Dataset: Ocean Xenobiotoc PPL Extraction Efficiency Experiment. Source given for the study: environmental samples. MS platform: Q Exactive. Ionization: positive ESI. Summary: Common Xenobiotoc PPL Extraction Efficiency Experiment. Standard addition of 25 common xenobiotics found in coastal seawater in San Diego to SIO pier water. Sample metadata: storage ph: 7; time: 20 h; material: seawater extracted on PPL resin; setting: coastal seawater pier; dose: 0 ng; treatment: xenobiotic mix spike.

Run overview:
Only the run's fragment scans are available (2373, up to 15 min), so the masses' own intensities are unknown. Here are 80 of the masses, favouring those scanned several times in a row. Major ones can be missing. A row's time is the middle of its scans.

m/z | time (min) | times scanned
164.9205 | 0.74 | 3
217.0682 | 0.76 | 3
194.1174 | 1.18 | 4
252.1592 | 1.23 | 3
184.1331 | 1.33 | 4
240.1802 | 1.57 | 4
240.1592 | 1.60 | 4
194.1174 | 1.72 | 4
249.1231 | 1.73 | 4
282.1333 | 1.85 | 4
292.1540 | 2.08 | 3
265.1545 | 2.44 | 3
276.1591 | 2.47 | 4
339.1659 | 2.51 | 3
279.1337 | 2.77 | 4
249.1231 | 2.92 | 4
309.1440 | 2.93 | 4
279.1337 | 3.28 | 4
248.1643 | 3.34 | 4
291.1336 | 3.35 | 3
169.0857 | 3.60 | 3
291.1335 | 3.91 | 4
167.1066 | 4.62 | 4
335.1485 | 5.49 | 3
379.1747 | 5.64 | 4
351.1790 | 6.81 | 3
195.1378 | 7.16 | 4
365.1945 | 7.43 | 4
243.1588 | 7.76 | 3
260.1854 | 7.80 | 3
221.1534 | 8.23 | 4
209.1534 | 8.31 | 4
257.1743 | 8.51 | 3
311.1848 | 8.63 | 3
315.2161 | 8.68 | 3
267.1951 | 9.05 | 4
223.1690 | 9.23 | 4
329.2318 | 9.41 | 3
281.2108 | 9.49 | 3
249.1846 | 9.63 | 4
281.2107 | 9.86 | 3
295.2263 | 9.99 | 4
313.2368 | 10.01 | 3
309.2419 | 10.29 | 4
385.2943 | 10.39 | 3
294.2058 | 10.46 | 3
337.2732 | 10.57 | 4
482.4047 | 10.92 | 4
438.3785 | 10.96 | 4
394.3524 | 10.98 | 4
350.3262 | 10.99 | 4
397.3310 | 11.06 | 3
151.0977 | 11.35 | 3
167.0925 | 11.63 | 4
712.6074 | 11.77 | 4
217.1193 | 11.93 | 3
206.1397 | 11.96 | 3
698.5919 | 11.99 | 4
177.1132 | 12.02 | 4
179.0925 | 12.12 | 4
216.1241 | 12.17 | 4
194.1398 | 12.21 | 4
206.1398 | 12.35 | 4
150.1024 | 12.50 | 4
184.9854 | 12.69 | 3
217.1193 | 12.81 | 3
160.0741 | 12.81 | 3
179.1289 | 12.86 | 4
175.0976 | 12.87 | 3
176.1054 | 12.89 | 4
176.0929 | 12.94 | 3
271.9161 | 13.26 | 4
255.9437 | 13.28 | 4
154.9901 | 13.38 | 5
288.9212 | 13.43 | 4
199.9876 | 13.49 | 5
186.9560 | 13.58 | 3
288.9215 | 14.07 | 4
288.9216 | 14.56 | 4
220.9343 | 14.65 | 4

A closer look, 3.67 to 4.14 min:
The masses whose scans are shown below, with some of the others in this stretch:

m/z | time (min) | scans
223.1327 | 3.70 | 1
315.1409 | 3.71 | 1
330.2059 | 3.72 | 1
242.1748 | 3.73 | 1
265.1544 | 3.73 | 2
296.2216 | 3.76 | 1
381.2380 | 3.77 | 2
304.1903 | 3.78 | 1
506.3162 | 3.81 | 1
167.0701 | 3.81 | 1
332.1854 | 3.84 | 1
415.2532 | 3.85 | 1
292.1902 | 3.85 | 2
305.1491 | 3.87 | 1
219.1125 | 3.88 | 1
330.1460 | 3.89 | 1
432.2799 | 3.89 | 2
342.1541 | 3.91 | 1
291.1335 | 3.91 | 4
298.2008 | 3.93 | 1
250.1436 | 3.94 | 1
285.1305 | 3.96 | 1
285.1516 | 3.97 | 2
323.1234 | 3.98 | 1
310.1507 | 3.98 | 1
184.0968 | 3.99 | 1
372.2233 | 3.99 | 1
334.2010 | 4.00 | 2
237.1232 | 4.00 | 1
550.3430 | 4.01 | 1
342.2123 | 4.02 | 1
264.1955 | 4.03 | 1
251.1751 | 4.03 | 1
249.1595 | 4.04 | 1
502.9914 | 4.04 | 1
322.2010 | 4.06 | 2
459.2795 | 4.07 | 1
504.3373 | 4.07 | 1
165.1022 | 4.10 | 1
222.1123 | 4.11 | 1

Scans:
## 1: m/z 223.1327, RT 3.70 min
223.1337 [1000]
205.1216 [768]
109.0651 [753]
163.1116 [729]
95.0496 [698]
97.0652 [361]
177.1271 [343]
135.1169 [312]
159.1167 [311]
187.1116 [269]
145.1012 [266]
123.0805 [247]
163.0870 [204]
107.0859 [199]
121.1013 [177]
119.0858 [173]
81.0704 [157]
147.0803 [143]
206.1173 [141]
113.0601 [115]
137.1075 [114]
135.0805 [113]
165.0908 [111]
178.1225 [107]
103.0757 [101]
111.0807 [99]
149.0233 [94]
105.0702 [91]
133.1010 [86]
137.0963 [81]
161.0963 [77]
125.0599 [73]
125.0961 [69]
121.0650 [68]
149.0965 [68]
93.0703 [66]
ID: Ion formula C13H19O3+; adduct and structure open. Estimated probability 1.00.
Peak assignments: 81.0704: C6H9+; 93.0703: C7H9+; 95.0496: C6H7O+; 97.0652: C6H9O+; 103.0757: C5H11O2+; 105.0702: C8H9+; 107.0859: C8H11+; 109.0651: C7H9O+; 111.0807: C7H11O+; 113.0601: C6H9O2+; 119.0858: C9H11+; 121.0650: C8H9O+; 123.0805: C8H11O+; 125.0599: C7H9O2+ (loss of C6H10O); 125.0961: C8H13O+ (loss of C5H6O2); 135.0805: C9H11O+ (loss of C4H8O2); 135.1169: C10H15+ (loss of C3H4O3); 137.0963: C9H13O+ (loss of C4H6O2); 145.1012: C11H13+ (loss of C2H6O3); 147.0803: C10H11O+ (loss of C3H8O2); 149.0965: C10H13O+ (loss of C3H6O2); 159.1167: C12H15+ (loss of CH2O2 + H2O); 161.0963: C11H13O+ (loss of C2H6O2); 163.1116: C11H15O+ (loss of C2H4O2); 165.0908: C10H13O2+ (loss of C3H6O); 177.1271: C12H17O+ (loss of CH2O2); 187.1116: C13H15O+ (loss of 2 H2O); 223.1337: precursor

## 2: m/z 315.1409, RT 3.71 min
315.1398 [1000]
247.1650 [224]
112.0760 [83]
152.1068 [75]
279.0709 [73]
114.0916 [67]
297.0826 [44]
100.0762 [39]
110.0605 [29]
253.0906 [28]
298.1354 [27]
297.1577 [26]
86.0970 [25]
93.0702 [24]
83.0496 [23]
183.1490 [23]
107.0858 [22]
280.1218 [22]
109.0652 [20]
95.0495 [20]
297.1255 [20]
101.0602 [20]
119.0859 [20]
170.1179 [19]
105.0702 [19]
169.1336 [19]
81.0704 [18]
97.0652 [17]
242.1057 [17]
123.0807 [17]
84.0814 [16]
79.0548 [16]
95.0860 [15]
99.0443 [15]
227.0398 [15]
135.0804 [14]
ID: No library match. No confident formula. By mass alone: 169.1336 C9H17N2O+, 135.0804 C9H11O+, 123.0807 C8H11O+, 119.0859 C9H11+, 114.0916 C6H12NO+, 112.0760 C6H10NO+, 110.0605 C6H8NO+, 109.0652 C7H9O+, 107.0858 C8H11+, 105.0702 C8H9+, 101.0602 C5H9O2+, 100.0762 C5H10NO+, 99.0443 C5H7O2+, 97.0652 C6H9O+, 95.0860 C7H11+, 95.0495 C6H7O+, 93.0702 C7H9+, 86.0970 C5H12N+, 84.0814 C5H10N+, 83.0496 C5H7O+, 81.0704 C6H9+, 79.0548 C6H7+.

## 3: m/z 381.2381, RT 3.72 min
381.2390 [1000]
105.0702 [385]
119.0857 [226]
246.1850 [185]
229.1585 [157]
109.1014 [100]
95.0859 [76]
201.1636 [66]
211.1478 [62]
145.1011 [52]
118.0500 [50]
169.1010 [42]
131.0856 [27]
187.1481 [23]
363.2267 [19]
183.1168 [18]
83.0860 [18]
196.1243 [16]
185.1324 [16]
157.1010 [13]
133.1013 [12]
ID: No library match. No confident formula. By mass alone: 145.1011 C11H13+, 131.0856 C10H11+, 119.0857 C9H11+, 118.0500 C4H8NO3+, 109.1014 C8H13+, 105.0702 C8H9+, 95.0859 C7H11+.

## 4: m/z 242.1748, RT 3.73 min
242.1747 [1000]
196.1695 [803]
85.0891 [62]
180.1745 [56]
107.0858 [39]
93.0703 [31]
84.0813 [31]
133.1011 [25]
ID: Likely formula C13H23NO3 ([M+H]+, ion C13H24NO3+). Estimated probability 0.83.
Peak assignments: 107.0858: C8H11+; 180.1745: C12H22N+ (loss of CH2O3); 196.1695: C12H22NO+ (loss of CH2O2); 242.1747: precursor

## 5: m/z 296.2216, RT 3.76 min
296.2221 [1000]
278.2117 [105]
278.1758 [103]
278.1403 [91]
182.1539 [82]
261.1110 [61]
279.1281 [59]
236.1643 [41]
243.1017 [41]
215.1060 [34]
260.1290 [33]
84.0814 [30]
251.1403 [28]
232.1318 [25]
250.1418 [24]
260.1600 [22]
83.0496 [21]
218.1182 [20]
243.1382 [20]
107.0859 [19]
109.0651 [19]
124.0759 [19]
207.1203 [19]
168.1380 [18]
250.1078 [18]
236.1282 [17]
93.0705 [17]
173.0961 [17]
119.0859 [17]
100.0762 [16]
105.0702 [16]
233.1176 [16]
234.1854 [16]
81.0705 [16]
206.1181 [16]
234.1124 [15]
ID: Ion formula probably C17H30NO3+.

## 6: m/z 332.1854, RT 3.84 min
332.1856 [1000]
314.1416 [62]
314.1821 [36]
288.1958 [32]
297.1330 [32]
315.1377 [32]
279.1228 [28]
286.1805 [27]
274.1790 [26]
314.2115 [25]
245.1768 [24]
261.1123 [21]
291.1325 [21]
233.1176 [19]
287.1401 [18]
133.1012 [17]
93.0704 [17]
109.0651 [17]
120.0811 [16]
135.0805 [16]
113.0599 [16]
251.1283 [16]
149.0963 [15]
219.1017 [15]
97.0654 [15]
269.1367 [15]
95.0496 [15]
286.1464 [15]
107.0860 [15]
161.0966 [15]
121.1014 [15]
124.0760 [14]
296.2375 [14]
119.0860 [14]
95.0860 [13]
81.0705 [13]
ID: Ion formula probably C19H26NO4+. Estimated probability 0.82.
Peak assignments: 81.0705: C6H9+; 93.0704: C7H9+; 95.0496: C6H7O+; 95.0860: C7H11+; 97.0654: C6H9O+; 107.0860: C8H11+; 109.0651: C7H9O+; 113.0599: C6H9O2+; 119.0860: C9H11+; 120.0811: C8H10N+; 124.0760: C7H10NO+; 135.0805: C9H11O+; 149.0963: C10H13O+; 161.0966: C11H13O+; 219.1017: C13H15O3+; 233.1176: C14H17O3+ (loss of C5H9NO); 251.1283: C14H19O4+ (loss of C5H7N); 261.1123: C15H17O4+ (loss of C4H9N); 286.1805: C18H24NO2+ (loss of CH2O2); 288.1958: C18H26NO2+ (loss of CO2); 332.1856: precursor

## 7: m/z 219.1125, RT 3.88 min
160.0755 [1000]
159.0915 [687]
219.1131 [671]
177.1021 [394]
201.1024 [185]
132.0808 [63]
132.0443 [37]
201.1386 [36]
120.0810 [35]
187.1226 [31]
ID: Likely formula C12H14N2O2 ([M+H]+, ion C12H15N2O2+). Estimated probability 0.99.
Chance of each structure for C12H14N2O2 [M+H]+: N-Acetylserotonin, CC(=O)NCCc1c[nH]c2ccc(O)cc12, p=0.11; 3a-acetoxyl-1,2,3,3a,8,8a-hexahydropyrrolo-[2,3-b]indol, CC(=O)OC12CCNC1Nc1ccccc12, p=0.03; something else, p=0.86
Peak assignments: 132.0808: C9H10N+ (loss of C3H5NO2); 159.0915: C10H11N2+ (loss of C2H4O2); 160.0755: C10H10NO+ (loss of C2H5NO); 177.1021: C10H13N2O+ (loss of C2H2O); 201.1024: C12H13N2O+ (loss of H2O); 219.1131: precursor

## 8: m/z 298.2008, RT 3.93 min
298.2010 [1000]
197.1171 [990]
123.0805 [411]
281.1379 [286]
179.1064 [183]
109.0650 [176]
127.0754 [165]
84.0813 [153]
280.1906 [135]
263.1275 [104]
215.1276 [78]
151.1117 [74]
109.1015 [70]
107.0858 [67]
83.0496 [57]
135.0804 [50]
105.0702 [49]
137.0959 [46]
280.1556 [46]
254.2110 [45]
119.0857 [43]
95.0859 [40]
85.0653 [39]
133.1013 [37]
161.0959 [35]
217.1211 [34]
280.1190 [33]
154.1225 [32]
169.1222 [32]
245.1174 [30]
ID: Ion formula probably C16H28NO4+. Estimated probability 0.68.
Peak assignments: 83.0496: C5H7O+; 84.0813: C5H10N+; 95.0859: C7H11+; 105.0702: C8H9+; 107.0858: C8H11+; 109.0650: C7H9O+; 109.1015: C8H13+; 119.0857: C9H11+; 123.0805: C8H11O+; 127.0754: C7H11O2+; 135.0804: C9H11O+; 137.0959: C9H13O+; 151.1117: C10H15O+; 179.1064: C11H15O2+; 197.1171: C11H17O3+; 215.1276: C11H19O4+ (loss of C5H9N); 280.1906: C16H26NO3+ (loss of H2O); 298.2010: precursor

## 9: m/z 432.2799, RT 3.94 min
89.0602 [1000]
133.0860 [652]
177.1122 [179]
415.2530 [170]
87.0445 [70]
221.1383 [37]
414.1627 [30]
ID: [M+NH4]+ of C18H38O10, probably Nonaethylene glycol, OCCOCCOCCOCCOCCOCCOCCOCCOCCO. Estimated probability 0.86.
Chance of each structure for C18H38O10 [M+NH4]+: Nonaethylene glycol, OCCOCCOCCOCCOCCOCCOCCOCCOCCO, p=0.86; something else, p=0.14
Peak assignments: 87.0445: C4H7O2+; 89.0602: C4H9O2+ (piece *CCOCCO); 177.1122: C8H17O4+ (piece *CCOCCOCCOCCO)

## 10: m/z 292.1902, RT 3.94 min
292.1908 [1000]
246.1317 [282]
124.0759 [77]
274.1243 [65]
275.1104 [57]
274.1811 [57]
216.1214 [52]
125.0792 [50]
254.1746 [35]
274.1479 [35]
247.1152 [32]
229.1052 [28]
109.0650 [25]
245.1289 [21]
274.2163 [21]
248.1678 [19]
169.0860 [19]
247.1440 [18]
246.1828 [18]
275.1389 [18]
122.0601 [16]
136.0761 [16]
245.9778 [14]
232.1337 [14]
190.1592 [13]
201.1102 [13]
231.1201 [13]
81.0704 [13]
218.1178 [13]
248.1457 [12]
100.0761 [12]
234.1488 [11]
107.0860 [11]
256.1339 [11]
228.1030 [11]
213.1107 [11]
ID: Ion formula probably C17H26NO3+.

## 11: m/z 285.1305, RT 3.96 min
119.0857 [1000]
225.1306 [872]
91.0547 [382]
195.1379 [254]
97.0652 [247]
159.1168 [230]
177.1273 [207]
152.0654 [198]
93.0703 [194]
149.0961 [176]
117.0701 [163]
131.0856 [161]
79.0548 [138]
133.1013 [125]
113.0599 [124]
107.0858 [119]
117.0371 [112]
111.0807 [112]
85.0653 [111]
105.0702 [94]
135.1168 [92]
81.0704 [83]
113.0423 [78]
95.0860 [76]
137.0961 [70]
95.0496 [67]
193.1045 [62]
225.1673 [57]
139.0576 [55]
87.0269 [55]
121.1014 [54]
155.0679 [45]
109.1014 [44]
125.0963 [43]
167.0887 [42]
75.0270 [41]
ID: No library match. No confident formula. By mass alone: 159.1168 C12H15+, 149.0961 C10H13O+, 135.1168 C10H15+, 131.0856 C10H11+, 119.0857 C9H11+, 117.0701 C9H9+, 113.0599 C6H9O2+, 111.0807 C7H11O+, 107.0858 C8H11+, 105.0702 C8H9+, 97.0652 C6H9O+, 95.0860 C7H11+, 95.0496 C6H7O+, 93.0703 C7H9+, 91.0547 C7H7+, 85.0653 C5H9O+, 81.0704 C6H9+, 79.0548 C6H7+. Possible markers: 91.0547 (benzyl or tropylium).

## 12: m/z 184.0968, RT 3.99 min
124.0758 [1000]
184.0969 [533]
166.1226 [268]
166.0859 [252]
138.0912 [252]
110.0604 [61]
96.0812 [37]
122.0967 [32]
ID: Ion formula C9H14NO3+; adduct and structure open. Estimated probability 1.00.
Peak assignments: 110.0604: C6H8NO+ (loss of C3H6O2); 124.0758: C7H10NO+ (loss of C2H4O2); 138.0912: C8H12NO+ (loss of CH2O2); 166.0859: C9H12NO2+ (loss of H2O); 184.0969: precursor

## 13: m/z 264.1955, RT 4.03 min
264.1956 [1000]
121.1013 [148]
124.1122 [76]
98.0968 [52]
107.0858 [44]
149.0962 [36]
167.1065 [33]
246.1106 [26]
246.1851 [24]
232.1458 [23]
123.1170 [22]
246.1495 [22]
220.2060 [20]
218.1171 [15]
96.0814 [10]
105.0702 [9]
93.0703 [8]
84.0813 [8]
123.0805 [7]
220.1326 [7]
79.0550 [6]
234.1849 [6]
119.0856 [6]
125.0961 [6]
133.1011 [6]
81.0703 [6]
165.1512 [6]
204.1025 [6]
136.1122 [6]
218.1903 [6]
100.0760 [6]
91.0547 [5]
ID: Ion formula C16H26NO2+; adduct and structure open. Estimated probability 1.00.
Peak assignments: 79.0550: C6H7+; 81.0703: C6H9+; 84.0813: C5H10N+; 93.0703: C7H9+; 96.0814: C6H10N+; 98.0968: C6H12N+; 105.0702: C8H9+; 107.0858: C8H11+; 119.0856: C9H11+; 123.0805: C8H11O+; 123.1170: C9H15+; 124.1122: C8H14N+; 125.0961: C8H13O+; 149.0962: C10H13O+; 167.1065: C10H15O2+ (loss of C6H11N); 220.2060: C15H26N+ (loss of CO2); 232.1458: C15H20O2+•; 234.1849: C15H24NO+ (loss of CH2O); 246.1851: C16H24NO+ (loss of H2O); 264.1956: precursor

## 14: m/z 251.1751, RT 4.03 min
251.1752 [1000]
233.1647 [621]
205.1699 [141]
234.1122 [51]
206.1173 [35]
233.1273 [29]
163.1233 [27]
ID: Likely formula C14H22N2O2 ([M+H]+, ion C14H23N2O2+). Estimated probability 0.97.
Peak assignments: 163.1233: C10H15N2+ (loss of C4H8O2); 205.1699: C13H21N2+ (loss of CH2O2); 206.1173: C12H16NO2+ (loss of C2H7N); 233.1647: C14H21N2O+ (loss of H2O); 251.1752: precursor

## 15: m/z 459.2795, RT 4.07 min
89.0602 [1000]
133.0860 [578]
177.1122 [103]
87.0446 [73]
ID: Ion formula C20H43O11+; adduct and structure open. Estimated probability 0.99. Class: Organooxygen compounds.
Peak assignments: 87.0446: C4H7O2+; 89.0602: C4H9O2+; 177.1122: C8H17O4+

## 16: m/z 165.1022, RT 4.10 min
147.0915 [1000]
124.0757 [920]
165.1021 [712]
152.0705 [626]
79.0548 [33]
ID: Ion formula C9H13N2O+; adduct and structure open. Estimated probability 1.00.
Peak assignments: 124.0757: C7H10NO+ (loss of C2H3N); 147.0915: C9H11N2+ (loss of H2O); 165.1021: precursor

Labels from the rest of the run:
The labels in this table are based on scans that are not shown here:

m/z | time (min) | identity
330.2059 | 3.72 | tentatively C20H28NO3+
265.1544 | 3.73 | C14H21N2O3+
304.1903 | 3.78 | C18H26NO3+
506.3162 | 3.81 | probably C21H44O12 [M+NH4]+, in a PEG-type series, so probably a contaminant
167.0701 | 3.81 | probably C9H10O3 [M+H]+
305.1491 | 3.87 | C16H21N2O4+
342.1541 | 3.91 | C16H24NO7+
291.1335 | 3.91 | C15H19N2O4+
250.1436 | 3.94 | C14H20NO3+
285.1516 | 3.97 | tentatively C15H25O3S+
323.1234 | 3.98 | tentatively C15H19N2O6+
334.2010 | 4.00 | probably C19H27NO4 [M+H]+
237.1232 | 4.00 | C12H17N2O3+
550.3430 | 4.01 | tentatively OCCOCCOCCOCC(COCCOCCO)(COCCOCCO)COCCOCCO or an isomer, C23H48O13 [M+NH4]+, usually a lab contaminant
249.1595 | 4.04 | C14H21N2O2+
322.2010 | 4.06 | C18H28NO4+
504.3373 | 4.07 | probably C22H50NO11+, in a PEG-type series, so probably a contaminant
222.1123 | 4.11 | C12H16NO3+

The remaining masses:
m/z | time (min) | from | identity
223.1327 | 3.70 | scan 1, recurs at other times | C13H19O3+ (perhaps background, or a peak's tail)
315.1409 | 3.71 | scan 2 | not assigned
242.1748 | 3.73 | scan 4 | probably C13H23NO3 [M+H]+
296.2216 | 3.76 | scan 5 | tentatively C17H30NO3+
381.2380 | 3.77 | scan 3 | not assigned
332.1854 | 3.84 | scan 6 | tentatively C19H26NO4+
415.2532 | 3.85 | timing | probably [M+H]+ of the molecule that gives 432.2799 (likely Nonaethylene glycol), usually a lab contaminant
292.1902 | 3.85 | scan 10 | tentatively C17H26NO3+
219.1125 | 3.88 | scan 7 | probably C12H14N2O2 [M+H]+
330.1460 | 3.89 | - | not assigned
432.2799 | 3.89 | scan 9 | likely Nonaethylene glycol, C18H38O10 [M+NH4]+, usually a lab contaminant
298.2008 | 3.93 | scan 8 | tentatively C16H28NO4+
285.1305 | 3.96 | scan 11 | not assigned
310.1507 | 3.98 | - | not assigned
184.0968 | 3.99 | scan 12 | C9H14NO3+
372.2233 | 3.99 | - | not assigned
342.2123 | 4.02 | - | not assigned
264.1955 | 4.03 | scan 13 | C16H26NO2+
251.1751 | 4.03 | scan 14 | probably C14H22N2O2 [M+H]+
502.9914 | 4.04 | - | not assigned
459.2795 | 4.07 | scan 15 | C20H43O11+, in a PEG-type series, so probably a contaminant
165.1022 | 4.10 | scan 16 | C9H13N2O+

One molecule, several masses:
- At 3.89 min, 2 masses probably come from one molecule, likely Nonaethylene glycol (C18H38O10), usually a lab contaminant: 432.2799 [M+NH4]+ and 415.2532 [M+H]+.